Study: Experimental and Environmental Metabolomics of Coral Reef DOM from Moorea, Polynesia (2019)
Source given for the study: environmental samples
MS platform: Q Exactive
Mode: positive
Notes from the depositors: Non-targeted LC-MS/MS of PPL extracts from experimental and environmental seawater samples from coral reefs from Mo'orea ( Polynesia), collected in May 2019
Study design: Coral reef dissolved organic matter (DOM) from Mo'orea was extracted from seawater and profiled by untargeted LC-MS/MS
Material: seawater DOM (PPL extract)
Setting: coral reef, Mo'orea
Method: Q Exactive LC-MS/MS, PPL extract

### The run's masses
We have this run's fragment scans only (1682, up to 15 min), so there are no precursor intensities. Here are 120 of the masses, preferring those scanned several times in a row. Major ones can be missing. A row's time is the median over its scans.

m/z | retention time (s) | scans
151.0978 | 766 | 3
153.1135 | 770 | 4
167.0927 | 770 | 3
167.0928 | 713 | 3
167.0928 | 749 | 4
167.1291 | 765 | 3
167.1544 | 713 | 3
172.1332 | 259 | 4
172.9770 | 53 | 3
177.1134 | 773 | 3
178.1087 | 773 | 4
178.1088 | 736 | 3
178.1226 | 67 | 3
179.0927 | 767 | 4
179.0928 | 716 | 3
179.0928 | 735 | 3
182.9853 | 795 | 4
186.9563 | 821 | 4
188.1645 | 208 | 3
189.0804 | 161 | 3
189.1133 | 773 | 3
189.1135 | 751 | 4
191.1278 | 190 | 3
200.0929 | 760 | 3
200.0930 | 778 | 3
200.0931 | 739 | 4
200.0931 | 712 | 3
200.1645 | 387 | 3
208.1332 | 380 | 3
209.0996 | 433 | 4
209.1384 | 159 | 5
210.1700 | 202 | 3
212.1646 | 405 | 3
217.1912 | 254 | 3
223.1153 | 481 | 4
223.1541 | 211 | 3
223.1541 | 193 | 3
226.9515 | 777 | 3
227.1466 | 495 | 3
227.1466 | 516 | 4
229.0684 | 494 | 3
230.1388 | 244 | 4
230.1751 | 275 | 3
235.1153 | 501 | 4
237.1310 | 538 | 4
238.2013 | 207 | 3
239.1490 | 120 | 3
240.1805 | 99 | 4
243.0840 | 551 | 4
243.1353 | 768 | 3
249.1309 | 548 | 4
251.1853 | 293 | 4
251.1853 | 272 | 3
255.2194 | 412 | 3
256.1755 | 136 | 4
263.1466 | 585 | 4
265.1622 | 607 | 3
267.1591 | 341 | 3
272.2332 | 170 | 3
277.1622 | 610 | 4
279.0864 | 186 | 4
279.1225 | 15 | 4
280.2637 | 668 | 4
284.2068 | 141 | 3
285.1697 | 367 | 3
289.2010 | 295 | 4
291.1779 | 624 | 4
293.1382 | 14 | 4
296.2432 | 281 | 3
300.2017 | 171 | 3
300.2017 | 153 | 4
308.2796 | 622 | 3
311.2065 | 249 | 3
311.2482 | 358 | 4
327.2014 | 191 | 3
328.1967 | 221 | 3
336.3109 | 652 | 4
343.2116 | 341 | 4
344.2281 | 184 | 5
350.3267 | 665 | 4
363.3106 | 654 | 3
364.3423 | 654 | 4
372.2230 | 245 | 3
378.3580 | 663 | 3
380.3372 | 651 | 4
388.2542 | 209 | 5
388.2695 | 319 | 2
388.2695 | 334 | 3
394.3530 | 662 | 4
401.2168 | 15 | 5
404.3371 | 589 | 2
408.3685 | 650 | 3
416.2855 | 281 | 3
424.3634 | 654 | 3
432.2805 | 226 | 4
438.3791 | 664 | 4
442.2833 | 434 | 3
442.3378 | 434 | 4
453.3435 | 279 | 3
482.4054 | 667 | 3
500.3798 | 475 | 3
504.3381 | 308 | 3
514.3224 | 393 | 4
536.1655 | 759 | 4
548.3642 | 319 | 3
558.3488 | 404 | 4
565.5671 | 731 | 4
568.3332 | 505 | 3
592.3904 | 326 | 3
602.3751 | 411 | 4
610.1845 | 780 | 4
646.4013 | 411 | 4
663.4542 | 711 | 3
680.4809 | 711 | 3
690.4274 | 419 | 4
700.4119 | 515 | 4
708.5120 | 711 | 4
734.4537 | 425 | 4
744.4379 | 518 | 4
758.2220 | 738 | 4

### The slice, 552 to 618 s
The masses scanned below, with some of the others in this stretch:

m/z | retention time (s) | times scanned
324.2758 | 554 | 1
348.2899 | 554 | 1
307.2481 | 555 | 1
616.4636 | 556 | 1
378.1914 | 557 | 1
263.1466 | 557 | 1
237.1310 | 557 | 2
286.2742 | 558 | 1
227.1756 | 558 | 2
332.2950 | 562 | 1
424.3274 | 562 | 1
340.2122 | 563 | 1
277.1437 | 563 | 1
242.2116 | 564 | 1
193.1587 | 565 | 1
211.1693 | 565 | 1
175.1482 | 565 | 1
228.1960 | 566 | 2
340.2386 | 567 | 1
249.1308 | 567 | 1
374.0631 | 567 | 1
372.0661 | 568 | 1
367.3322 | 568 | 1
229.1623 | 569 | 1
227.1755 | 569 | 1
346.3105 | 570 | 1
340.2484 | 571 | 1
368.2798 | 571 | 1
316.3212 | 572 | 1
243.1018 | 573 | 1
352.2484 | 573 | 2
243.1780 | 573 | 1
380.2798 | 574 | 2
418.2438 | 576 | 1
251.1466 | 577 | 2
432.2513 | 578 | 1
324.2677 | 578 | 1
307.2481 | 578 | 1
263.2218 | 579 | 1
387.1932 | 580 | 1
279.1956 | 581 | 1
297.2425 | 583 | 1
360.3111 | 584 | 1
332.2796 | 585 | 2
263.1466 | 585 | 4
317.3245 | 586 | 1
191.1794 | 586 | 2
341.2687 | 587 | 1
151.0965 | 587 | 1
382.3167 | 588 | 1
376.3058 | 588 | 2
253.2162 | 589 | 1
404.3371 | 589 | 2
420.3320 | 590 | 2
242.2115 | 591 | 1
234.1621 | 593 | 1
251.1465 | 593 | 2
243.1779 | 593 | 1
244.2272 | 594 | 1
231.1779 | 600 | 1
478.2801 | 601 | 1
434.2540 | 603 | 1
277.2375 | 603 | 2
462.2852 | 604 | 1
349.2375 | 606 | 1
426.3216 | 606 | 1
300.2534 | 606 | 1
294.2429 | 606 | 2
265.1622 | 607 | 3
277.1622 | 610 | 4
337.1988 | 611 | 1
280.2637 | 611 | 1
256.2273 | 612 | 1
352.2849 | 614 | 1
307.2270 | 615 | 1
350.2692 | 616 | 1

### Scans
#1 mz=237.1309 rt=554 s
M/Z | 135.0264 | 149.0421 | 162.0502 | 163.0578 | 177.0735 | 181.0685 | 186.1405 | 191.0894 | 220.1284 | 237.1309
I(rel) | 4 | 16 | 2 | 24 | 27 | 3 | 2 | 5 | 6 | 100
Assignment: Composition C14H21OS+; not identified further.
Fragment ions: 135.0264: C8H7S+; 149.0421: C9H9S+; 163.0578: C10H11S+; 177.0735: C11H13S+; 181.0685: C10H13OS+; 191.0894: C12H15S+; 220.1284: C14H20S+•; 237.1309: precursor

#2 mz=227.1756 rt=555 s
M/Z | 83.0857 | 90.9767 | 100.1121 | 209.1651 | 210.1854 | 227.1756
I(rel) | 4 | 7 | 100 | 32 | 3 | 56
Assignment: Composition C12H23N2O2+; not identified further.
Fragment ions: 83.0857: C6H11+; 100.1121: C6H14N+; 209.1651: C12H21N2O+; 227.1756: precursor

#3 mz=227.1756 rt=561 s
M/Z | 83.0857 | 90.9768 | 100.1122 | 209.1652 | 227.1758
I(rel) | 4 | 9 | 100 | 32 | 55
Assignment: Composition C12H23N2O2+; not identified further.
Fragment ions: 83.0857: C6H11+; 100.1122: C6H14N+; 209.1652: C12H21N2O+; 227.1758: precursor

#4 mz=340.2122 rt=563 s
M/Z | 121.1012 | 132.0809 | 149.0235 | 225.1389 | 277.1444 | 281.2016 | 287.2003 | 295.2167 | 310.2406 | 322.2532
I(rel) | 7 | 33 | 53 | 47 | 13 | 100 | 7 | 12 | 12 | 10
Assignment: Composition C18H30NO5+; not identified further. This scan alone may not settle the call.

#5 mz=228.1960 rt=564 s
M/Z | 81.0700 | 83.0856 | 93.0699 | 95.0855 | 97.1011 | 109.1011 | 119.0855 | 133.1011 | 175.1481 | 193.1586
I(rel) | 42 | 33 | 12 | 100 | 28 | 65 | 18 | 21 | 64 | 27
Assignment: Composition C13H26NO2+; not identified further. Likely class: Fatty Acyls.
Fragment ions: 81.0700: C6H9+; 83.0856: C6H11+; 93.0699: C7H9+; 95.0855: C7H11+; 97.1011: C7H13+; 109.1011: C8H13+; 119.0855: C9H11+; 133.1011: C10H13+; 175.1481: C13H19+; 193.1586: C13H21O+

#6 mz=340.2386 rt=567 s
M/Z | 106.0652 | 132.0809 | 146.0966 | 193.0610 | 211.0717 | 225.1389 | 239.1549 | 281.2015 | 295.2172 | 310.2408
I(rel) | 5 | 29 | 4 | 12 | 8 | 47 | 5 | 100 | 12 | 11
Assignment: Best ion formula, uncertain: C21H30N3O+.
Fragment ions: 106.0652: C7H8N+; 132.0809: C9H10N+; 146.0966: C10H12N+; 225.1389: C15H17N2+; 239.1549: C16H19N2+; 281.2015: C19H25N2+; 295.2172: C20H27N2+

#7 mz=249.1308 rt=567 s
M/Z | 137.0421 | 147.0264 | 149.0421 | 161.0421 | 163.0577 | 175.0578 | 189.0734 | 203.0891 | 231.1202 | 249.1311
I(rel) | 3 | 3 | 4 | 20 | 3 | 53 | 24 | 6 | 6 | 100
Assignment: Composition C15H21OS+; not identified further.
Fragment ions: 137.0421: C8H9S+; 147.0264: C9H7S+; 149.0421: C9H9S+; 161.0421: C10H9S+; 163.0577: C10H11S+; 175.0578: C11H11S+; 189.0734: C12H13S+; 203.0891: C13H15S+; 231.1202: C15H19S+; 249.1311: precursor

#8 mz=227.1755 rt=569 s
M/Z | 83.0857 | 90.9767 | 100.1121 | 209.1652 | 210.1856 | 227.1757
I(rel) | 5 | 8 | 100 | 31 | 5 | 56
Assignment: Composition C12H23N2O2+; not identified further.
Fragment ions: 83.0857: C6H11+; 100.1121: C6H14N+; 209.1652: C12H21N2O+; 227.1757: precursor

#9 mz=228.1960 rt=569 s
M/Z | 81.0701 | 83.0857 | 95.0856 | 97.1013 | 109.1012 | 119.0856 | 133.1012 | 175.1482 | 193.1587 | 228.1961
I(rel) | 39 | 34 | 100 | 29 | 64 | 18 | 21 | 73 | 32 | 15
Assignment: Composition C13H26NO2+; not identified further. Likely class: Fatty Acyls.
Fragment ions: 81.0701: C6H9+; 83.0857: C6H11+; 95.0856: C7H11+; 97.1013: C7H13+; 109.1012: C8H13+; 119.0856: C9H11+; 133.1012: C10H13+; 175.1482: C13H19+; 193.1587: C13H21O+; 228.1961: precursor

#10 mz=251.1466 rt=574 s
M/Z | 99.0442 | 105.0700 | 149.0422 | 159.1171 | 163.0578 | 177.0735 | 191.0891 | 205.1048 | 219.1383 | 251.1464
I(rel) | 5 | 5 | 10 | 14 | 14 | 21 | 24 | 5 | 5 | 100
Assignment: Composition C15H23OS+; not identified further.
Fragment ions: 105.0700: C8H9+; 149.0422: C9H9S+; 159.1171: C12H15+; 163.0578: C10H11S+; 177.0735: C11H13S+; 191.0891: C12H15S+; 205.1048: C13H17S+; 251.1464: precursor

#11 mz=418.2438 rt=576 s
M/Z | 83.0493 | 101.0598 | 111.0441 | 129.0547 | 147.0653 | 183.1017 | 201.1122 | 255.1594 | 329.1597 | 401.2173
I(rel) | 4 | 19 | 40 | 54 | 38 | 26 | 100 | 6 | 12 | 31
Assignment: Level 3: C20H32O8 | [M+NH4]+ | (AA-BD)2 cylic or isomer | O=C1CCCCC(=O)OCCCCOC(=O)CCCCC(=O)OCCCCO1.
Fragment ions: 83.0493: C5H7O+; 101.0598: C5H9O2+; 111.0441: C6H7O2+; 129.0547: C6H9O3+; 147.0653: C6H11O4+; 183.1017: C10H15O3+; 201.1122: C10H17O4+; 255.1594: C14H23O4+; 401.2173: C20H33O8+

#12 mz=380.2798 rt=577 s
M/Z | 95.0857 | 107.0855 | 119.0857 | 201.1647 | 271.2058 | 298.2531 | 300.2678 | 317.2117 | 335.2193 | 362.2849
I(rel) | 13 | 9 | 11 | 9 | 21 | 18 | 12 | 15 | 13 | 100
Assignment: Best ion formula, uncertain: C22H38NO4+.

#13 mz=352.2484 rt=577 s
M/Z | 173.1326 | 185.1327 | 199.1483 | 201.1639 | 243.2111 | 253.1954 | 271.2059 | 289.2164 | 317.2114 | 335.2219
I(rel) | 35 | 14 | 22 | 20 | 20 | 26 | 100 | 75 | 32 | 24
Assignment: Ion C20H34NO4+, likely [M+NH4]+ of C20H30O4; structure open.
Fragment ions: 173.1326: C13H17+; 185.1327: C14H17+; 201.1639: C15H21+; 243.2111: C18H27+; 253.1954: C19H25+; 271.2059: C19H27O+; 289.2164: C19H29O2+; 317.2114: C20H29O3+; 335.2219: C20H31O4+

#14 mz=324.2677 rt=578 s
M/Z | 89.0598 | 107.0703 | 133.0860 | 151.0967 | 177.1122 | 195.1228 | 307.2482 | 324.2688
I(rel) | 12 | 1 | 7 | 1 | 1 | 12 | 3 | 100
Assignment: Fragments with one fitting formula: 107.0703 C4H11O3+, 89.0598 C4H9O2+. Commonly read as 89.0598 (polyethylene glycol unit), though other structures fit. No formula scored well. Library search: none.

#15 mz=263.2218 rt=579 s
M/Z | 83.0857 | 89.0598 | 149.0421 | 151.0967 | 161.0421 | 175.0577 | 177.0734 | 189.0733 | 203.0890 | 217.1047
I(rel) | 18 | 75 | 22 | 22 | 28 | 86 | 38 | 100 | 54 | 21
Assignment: Ion C14H31O4+, likely [M+H]+ of C14H30O4; structure open.

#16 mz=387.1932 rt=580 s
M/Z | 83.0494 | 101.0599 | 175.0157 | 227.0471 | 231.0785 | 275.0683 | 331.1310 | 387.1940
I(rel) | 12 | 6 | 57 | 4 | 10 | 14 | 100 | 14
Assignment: Best ion formula, uncertain: C21H27N2O5+.

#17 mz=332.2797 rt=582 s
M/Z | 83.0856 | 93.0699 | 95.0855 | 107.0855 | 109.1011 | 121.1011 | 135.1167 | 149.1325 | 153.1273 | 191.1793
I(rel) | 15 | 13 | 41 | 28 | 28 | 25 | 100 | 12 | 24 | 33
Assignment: Ion C18H38NO4+, likely [M+NH4]+ of C18H34O4; structure open.
Fragment ions: 83.0856: C6H11+; 93.0699: C7H9+; 95.0855: C7H11+; 107.0855: C8H11+; 109.1011: C8H13+; 121.1011: C9H13+; 135.1167: C10H15+; 149.1325: C11H17+; 153.1273: C10H17O+
Candidates for C18H34O4 [M+NH4]+, with the chance of each: CC(C)CC(C)(C#CC(C)(CC(C)C)OCCO)OCCO: 29%; not listed: 71%

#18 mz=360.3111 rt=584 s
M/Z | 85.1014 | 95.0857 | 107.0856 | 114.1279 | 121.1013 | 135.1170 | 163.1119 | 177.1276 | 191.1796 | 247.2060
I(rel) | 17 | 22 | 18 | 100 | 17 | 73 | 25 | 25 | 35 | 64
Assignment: Best ion formula, uncertain: C20H42NO4+. This scan alone may not settle the call.
Fragment ions: 85.1014: C6H13+; 95.0857: C7H11+; 107.0856: C8H11+; 121.1013: C9H13+; 135.1170: C10H15+; 163.1119: C11H15O+; 177.1276: C12H17O+; 191.1796: C14H23+; 247.2060: C17H27O+

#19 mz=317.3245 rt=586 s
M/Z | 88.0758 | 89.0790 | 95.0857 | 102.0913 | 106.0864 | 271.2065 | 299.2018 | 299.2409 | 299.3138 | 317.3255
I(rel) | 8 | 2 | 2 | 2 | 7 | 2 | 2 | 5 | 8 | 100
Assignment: Best ion formula, uncertain: C19H42NO2+. What was isolated is the M+1 isotope of that ion.

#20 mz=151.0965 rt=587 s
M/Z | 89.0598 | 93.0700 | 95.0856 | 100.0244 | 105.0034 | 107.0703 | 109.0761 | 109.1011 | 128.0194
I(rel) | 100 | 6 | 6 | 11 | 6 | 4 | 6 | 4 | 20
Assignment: [M+H]+ of C6H14O4, probably Triethylene glycol, OCCOCCOCCO.
Fragment ions: 89.0598: C4H9O2+ from *CCOCCO
Candidates for C6H14O4 [M+H]+, with the chance of each: Triethylene glycol, OCCOCCOCCO: 80%; not listed: 20%

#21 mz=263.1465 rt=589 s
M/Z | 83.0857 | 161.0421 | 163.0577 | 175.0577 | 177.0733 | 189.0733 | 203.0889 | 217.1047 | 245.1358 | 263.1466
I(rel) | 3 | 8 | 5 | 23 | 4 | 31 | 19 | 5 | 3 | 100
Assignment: Ion C16H23OS+, likely [M+H]+ of C16H22OS; structure open.
Fragment ions: 83.0857: C6H11+; 161.0421: C10H9S+; 163.0577: C10H11S+; 175.0577: C11H11S+; 177.0733: C11H13S+; 189.0733: C12H13S+; 203.0889: C13H15S+; 217.1047: C14H17S+; 245.1358: C16H21S+; 263.1466: precursor
Candidates for C16H22OS [M+H]+, with the chance of each: CC1(C)CCCC2(C)c3ccccc3S(=O)CC12 (in silico): 11%; not listed: 89%

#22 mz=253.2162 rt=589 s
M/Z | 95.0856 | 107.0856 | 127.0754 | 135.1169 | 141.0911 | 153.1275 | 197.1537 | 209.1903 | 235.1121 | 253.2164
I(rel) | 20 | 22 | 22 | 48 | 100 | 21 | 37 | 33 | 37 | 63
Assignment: Composition C16H29O2+; not identified further.
Fragment ions: 95.0856: C7H11+; 107.0856: C8H11+; 127.0754: C7H11O2+; 135.1169: C10H15+; 141.0911: C8H13O2+; 153.1275: C10H17O+; 197.1537: C12H21O2+; 209.1903: C14H25O+; 253.2164: precursor

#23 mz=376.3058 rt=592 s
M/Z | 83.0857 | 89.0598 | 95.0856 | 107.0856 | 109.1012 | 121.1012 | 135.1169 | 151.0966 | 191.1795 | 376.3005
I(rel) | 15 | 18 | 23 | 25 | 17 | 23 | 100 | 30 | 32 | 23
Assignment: Ion C20H42NO5+, likely [M+NH4]+ of C20H38O5; structure open.
Fragment ions: 83.0857: C6H11+; 95.0856: C7H11+; 107.0856: C8H11+; 109.1012: C8H13+; 121.1012: C9H13+; 135.1169: C10H15+; 151.0966: C6H15O4+; 191.1795: C14H23+

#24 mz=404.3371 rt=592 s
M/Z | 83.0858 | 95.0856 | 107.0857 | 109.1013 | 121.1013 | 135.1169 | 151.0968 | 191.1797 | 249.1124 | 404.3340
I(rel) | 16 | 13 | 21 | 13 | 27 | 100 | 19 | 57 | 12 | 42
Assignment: Tentative formulas, best first: C22H46NO5+, score 0.75. If C22H46NO5+: assigned ions: 191.1797 C14H23+, 151.0968 C6H15O4+, 135.1169 C10H15+, 121.1013 C9H13+, 109.1013 C8H13+, 107.0857 C8H11+, 95.0856 C7H11+, 83.0858 C6H11+. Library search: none.

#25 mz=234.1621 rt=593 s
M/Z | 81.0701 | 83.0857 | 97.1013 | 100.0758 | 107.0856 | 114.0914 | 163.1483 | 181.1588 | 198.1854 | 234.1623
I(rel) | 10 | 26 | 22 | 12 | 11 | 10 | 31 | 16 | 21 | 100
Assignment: Best ion formula, uncertain: C12H25ClNO+.
Fragment ions: 81.0701: C6H9+; 83.0857: C6H11+; 97.1013: C7H13+; 100.0758: C5H10NO+; 107.0856: C8H11+; 114.0914: C6H12NO+; 198.1854: C12H24NO+; 234.1623: precursor

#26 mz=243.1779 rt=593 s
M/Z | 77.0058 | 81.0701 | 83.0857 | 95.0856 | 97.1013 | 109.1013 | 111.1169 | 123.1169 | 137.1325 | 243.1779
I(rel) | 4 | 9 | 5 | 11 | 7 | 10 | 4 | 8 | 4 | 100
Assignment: Ion C14H27OS+, likely [M+H]+ of C14H26OS; structure open.
Fragment ions: 77.0058: C2H5OS+; 81.0701: C6H9+; 83.0857: C6H11+; 95.0856: C7H11+; 97.1013: C7H13+; 109.1013: C8H13+; 111.1169: C8H15+; 123.1169: C9H15+; 137.1325: C10H17+; 243.1779: precursor

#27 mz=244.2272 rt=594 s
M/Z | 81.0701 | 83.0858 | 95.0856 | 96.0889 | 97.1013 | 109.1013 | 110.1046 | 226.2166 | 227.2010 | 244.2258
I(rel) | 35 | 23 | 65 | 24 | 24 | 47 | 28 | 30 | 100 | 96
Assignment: Tentatively N-lauroylethanolamine, CCCCCCCCCCCC(=O)NCCO or a related isomer (C14H29NO2, [M+H]+). Likely class: Organonitrogen compounds.
Fragment ions: 81.0701: C6H9+; 83.0858: C6H11+; 95.0856: C7H11+; 97.1013: C7H13+; 109.1013: C8H13+; 226.2166: C14H28NO+; 227.2010: C14H27O2+; 244.2258: precursor

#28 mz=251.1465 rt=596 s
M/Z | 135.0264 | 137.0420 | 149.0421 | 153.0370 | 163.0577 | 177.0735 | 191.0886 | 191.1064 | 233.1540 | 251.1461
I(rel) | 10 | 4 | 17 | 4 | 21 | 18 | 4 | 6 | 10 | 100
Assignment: Ion C15H23OS+, likely [M+H]+ of C15H22OS; structure open.
Fragment ions: 135.0264: C8H7S+; 137.0420: C8H9S+; 149.0421: C9H9S+; 153.0370: C8H9OS+; 163.0577: C10H11S+; 177.0735: C11H13S+; 191.0886: C12H15S+; 251.1461: precursor

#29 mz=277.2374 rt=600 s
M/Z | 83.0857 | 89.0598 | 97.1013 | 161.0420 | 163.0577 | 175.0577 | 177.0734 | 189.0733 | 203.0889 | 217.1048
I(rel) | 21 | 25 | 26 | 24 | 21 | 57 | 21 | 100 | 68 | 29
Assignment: Ion C15H33O4+, likely [M+H]+ of C15H32O4; structure open.

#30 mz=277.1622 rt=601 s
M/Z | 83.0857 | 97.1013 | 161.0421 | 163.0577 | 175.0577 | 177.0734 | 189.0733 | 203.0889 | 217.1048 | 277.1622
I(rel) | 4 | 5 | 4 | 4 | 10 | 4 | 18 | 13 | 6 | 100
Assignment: Best ion formula, uncertain: C17H25OS+. This scan alone may not settle the call.
Fragment ions: 83.0857: C6H11+; 97.1013: C7H13+; 161.0421: C10H9S+; 163.0577: C10H11S+; 175.0577: C11H11S+; 177.0734: C11H13S+; 189.0733: C12H13S+; 203.0889: C13H15S+; 217.1048: C14H17S+; 277.1622: precursor

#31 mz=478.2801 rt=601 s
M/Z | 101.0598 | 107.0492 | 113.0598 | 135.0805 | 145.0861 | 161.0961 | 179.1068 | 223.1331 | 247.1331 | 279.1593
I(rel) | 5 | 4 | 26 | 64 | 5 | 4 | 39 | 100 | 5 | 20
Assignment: Ion C26H40NO7+, likely [M+NH4]+ of C26H36O7; structure open.
Fragment ions: 101.0598: C5H9O2+; 107.0492: C7H7O+; 113.0598: C6H9O2+; 135.0805: C9H11O+; 145.0861: C7H13O3+; 179.1068: C11H15O2+; 223.1331: C13H19O3+; 247.1331: C15H19O3+; 279.1593: C16H23O4+

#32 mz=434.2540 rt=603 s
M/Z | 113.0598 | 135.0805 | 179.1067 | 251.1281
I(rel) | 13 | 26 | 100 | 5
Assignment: Composition C24H36NO6+; not identified further. Likely class: Benzene and substituted derivatives.
Fragment ions: 113.0598: C6H9O2+; 135.0805: C9H11O+; 179.1067: C11H15O2+; 251.1281: C14H19O4+

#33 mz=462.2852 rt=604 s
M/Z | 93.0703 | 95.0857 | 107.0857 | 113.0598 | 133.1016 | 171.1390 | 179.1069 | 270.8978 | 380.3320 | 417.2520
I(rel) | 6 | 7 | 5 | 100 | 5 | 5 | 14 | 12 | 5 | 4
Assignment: Best ion formula, uncertain: C26H40NO6+.
Fragment ions: 93.0703: C7H9+; 95.0857: C7H11+; 107.0857: C8H11+; 113.0598: C6H9O2+; 133.1016: C10H13+; 171.1390: C10H19O2+; 179.1069: C11H15O2+

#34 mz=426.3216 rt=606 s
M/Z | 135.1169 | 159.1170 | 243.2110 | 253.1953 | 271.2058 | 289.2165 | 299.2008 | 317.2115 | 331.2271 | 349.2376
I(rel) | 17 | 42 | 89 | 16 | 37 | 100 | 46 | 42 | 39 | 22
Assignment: Best ion formula, uncertain: C24H44NO5+. Much of the strong signal is not assigned to this ion.

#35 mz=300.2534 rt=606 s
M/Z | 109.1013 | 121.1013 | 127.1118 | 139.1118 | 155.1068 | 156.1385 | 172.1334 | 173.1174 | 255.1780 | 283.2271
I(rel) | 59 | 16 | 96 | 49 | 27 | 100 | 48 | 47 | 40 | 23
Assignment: Composition C17H34NO3+; not identified further.
Fragment ions: 109.1013: C8H13+; 121.1013: C9H13+; 127.1118: C8H15O+; 139.1118: C9H15O+; 155.1068: C9H15O2+; 156.1385: C9H18NO+; 172.1334: C9H18NO2+; 173.1174: C9H17O3+; 283.2271: C17H31O3+

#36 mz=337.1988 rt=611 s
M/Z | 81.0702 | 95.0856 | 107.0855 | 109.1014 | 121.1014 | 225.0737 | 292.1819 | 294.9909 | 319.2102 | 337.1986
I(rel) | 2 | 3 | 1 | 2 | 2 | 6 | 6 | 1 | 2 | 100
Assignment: Fragments with one fitting formula: 121.1014 C9H13+, 109.1014 C8H13+, 107.0855 C8H11+, 95.0856 C7H11+, 81.0702 C6H9+. No formula scored well. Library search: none.

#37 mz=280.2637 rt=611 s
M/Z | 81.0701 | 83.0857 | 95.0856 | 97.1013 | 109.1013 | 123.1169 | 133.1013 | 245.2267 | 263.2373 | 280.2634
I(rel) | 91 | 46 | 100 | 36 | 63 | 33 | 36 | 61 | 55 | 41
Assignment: Composition C18H34NO+; not identified further.
Fragment ions: 81.0701: C6H9+; 83.0857: C6H11+; 95.0856: C7H11+; 97.1013: C7H13+; 109.1013: C8H13+; 123.1169: C9H15+; 133.1013: C10H13+; 245.2267: C18H29+; 263.2373: C18H31O+; 280.2634: precursor

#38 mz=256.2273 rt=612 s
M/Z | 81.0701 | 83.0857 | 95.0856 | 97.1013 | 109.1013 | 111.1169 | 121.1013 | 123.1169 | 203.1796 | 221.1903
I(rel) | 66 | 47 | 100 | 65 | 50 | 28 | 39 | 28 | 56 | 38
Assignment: Composition C15H30NO2+; not identified further.
Fragment ions: 81.0701: C6H9+; 83.0857: C6H11+; 95.0856: C7H11+; 97.1013: C7H13+; 109.1013: C8H13+; 111.1169: C8H15+; 121.1013: C9H13+; 123.1169: C9H15+; 203.1796: C15H23+; 221.1903: C15H25O+

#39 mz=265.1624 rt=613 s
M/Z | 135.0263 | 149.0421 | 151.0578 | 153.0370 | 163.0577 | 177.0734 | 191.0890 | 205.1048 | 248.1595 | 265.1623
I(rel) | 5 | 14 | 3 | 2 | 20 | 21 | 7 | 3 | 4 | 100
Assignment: Best ion formula, uncertain: C16H25OS+.
Fragment ions: 135.0263: C8H7S+; 149.0421: C9H9S+; 151.0578: C9H11S+; 153.0370: C8H9OS+; 163.0577: C10H11S+; 177.0734: C11H13S+; 191.0890: C12H15S+; 205.1048: C13H17S+; 248.1595: C16H24S+•; 265.1623: precursor

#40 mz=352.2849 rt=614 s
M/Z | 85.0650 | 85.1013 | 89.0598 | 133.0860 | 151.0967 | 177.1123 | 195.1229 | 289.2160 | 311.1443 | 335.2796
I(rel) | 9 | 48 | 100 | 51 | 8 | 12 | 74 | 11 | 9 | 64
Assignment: Best ion formula, uncertain: C21H38NO3+.
Fragment ions: 85.0650: C5H9O+; 85.1013: C6H13+; 289.2160: C19H29O2+

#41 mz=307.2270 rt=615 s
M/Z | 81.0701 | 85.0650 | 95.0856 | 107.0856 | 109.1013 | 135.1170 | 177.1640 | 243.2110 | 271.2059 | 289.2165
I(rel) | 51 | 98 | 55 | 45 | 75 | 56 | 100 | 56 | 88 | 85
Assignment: Composition C19H31O3+; not identified further.
Fragment ions: 81.0701: C6H9+; 85.0650: C5H9O+; 95.0856: C7H11+; 107.0856: C8H11+; 109.1013: C8H13+; 135.1170: C10H15+; 177.1640: C13H21+; 243.2110: C18H27+; 271.2059: C19H27O+; 289.2165: C19H29O2+

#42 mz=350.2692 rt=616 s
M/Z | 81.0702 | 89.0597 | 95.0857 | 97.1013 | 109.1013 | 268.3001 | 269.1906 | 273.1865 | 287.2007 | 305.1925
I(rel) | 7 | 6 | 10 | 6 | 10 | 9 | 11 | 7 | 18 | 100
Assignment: Best ion formula, uncertain: C21H36NO3+.

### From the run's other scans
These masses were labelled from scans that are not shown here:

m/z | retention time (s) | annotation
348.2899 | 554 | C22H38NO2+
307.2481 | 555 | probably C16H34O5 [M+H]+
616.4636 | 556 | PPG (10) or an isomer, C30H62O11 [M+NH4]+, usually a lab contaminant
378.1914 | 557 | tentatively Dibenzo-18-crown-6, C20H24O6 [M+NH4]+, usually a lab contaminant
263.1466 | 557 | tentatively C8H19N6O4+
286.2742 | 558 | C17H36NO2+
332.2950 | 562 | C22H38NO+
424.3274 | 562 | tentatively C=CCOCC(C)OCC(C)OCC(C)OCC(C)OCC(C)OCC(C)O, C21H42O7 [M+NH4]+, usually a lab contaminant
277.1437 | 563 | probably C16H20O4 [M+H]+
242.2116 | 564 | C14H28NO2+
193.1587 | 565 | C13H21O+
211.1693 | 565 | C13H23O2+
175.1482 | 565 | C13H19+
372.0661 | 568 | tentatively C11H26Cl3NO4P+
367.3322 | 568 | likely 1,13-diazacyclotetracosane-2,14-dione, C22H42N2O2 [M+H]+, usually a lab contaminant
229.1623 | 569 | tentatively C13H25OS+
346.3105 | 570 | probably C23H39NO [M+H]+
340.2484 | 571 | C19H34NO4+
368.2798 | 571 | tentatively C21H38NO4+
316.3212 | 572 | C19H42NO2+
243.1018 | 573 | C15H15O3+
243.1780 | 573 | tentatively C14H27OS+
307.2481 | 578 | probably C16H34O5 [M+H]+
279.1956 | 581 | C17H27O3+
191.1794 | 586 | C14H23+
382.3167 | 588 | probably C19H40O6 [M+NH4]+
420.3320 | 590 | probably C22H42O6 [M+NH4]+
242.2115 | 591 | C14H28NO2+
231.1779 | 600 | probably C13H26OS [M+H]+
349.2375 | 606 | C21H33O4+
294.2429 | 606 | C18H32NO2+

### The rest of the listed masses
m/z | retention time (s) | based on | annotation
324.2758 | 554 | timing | probably [M+NH4]+ of the molecule that gives 307.2481 (C16H34O5)
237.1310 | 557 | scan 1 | C14H21OS+
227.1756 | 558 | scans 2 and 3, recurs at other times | C12H23N2O2+ (perhaps background, or a peak's tail)
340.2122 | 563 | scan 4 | probably C18H30NO5+
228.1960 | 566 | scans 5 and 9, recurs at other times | C13H26NO2+ (perhaps background, or a peak's tail)
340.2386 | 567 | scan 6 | tentatively C21H30N3O+
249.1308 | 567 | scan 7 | C15H21OS+
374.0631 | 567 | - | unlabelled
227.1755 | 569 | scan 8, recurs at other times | C12H23N2O2+ (perhaps background, or a peak's tail)
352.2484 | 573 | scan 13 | probably C20H30O4 [M+NH4]+
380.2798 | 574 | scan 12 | tentatively C22H38NO4+
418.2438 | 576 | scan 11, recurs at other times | tentatively (AA-BD)2 cylic or an isomer, C20H32O8 [M+NH4]+, usually a lab contaminant (perhaps background, or a peak's tail)
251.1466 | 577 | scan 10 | C15H23OS+
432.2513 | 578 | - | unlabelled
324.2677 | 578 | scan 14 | unlabelled
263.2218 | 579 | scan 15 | probably C14H30O4 [M+H]+
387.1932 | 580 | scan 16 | tentatively C21H27N2O5+
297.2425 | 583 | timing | probably [M+H-H2O]+ of the molecule that gives 332.2796 (C18H34O4)
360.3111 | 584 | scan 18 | tentatively C20H42NO4+
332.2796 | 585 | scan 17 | probably C18H34O4 [M+NH4]+
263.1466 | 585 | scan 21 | probably C16H22OS [M+H]+
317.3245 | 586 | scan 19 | perhaps an isotope peak of C19H42NO2+
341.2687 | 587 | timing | probably [M+H-H2O]+ of the molecule that gives 376.3058 (C20H38O5)
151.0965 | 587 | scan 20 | likely Triethylene glycol, C6H14O4 [M+H]+, usually a lab contaminant
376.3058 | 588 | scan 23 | probably C20H38O5 [M+NH4]+
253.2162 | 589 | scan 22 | C16H29O2+
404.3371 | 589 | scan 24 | unlabelled
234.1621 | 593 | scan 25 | tentatively C12H25ClNO+
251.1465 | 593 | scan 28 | probably C15H22OS [M+H]+
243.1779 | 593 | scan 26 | probably C14H26OS [M+H]+
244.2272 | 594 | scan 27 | tentatively N-lauroylethanolamine or an isomer, C14H29NO2 [M+H]+
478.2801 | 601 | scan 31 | probably C26H36O7 [M+NH4]+
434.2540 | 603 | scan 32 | C24H36NO6+
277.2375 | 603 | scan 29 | probably C15H32O4 [M+H]+
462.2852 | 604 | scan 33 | tentatively C26H40NO6+
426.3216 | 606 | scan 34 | tentatively C24H44NO5+ (the spectrum may be mixed)
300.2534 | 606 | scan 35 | C17H34NO3+
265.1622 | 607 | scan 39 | tentatively C16H25OS+
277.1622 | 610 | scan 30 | tentatively C17H25OS+
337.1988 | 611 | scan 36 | unlabelled
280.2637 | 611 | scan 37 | C18H34NO+
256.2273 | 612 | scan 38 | C15H30NO2+
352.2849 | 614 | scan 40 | tentatively C21H38NO3+
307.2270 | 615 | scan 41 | C19H31O3+
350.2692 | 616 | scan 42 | tentatively C21H36NO3+

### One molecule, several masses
- At 555 s, 2 masses probably come from one molecule, C16H34O5: 307.2481 [M+H]+ and 324.2758 [M+NH4]+.
- At 585 s, 2 masses probably come from one molecule, C18H34O4: 332.2796 [M+NH4]+ and 297.2425 [M+H-H2O]+.
- At 588 s, 2 masses probably come from one molecule, C20H38O5: 376.3058 [M+NH4]+ and 341.2687 [M+H-H2O]+.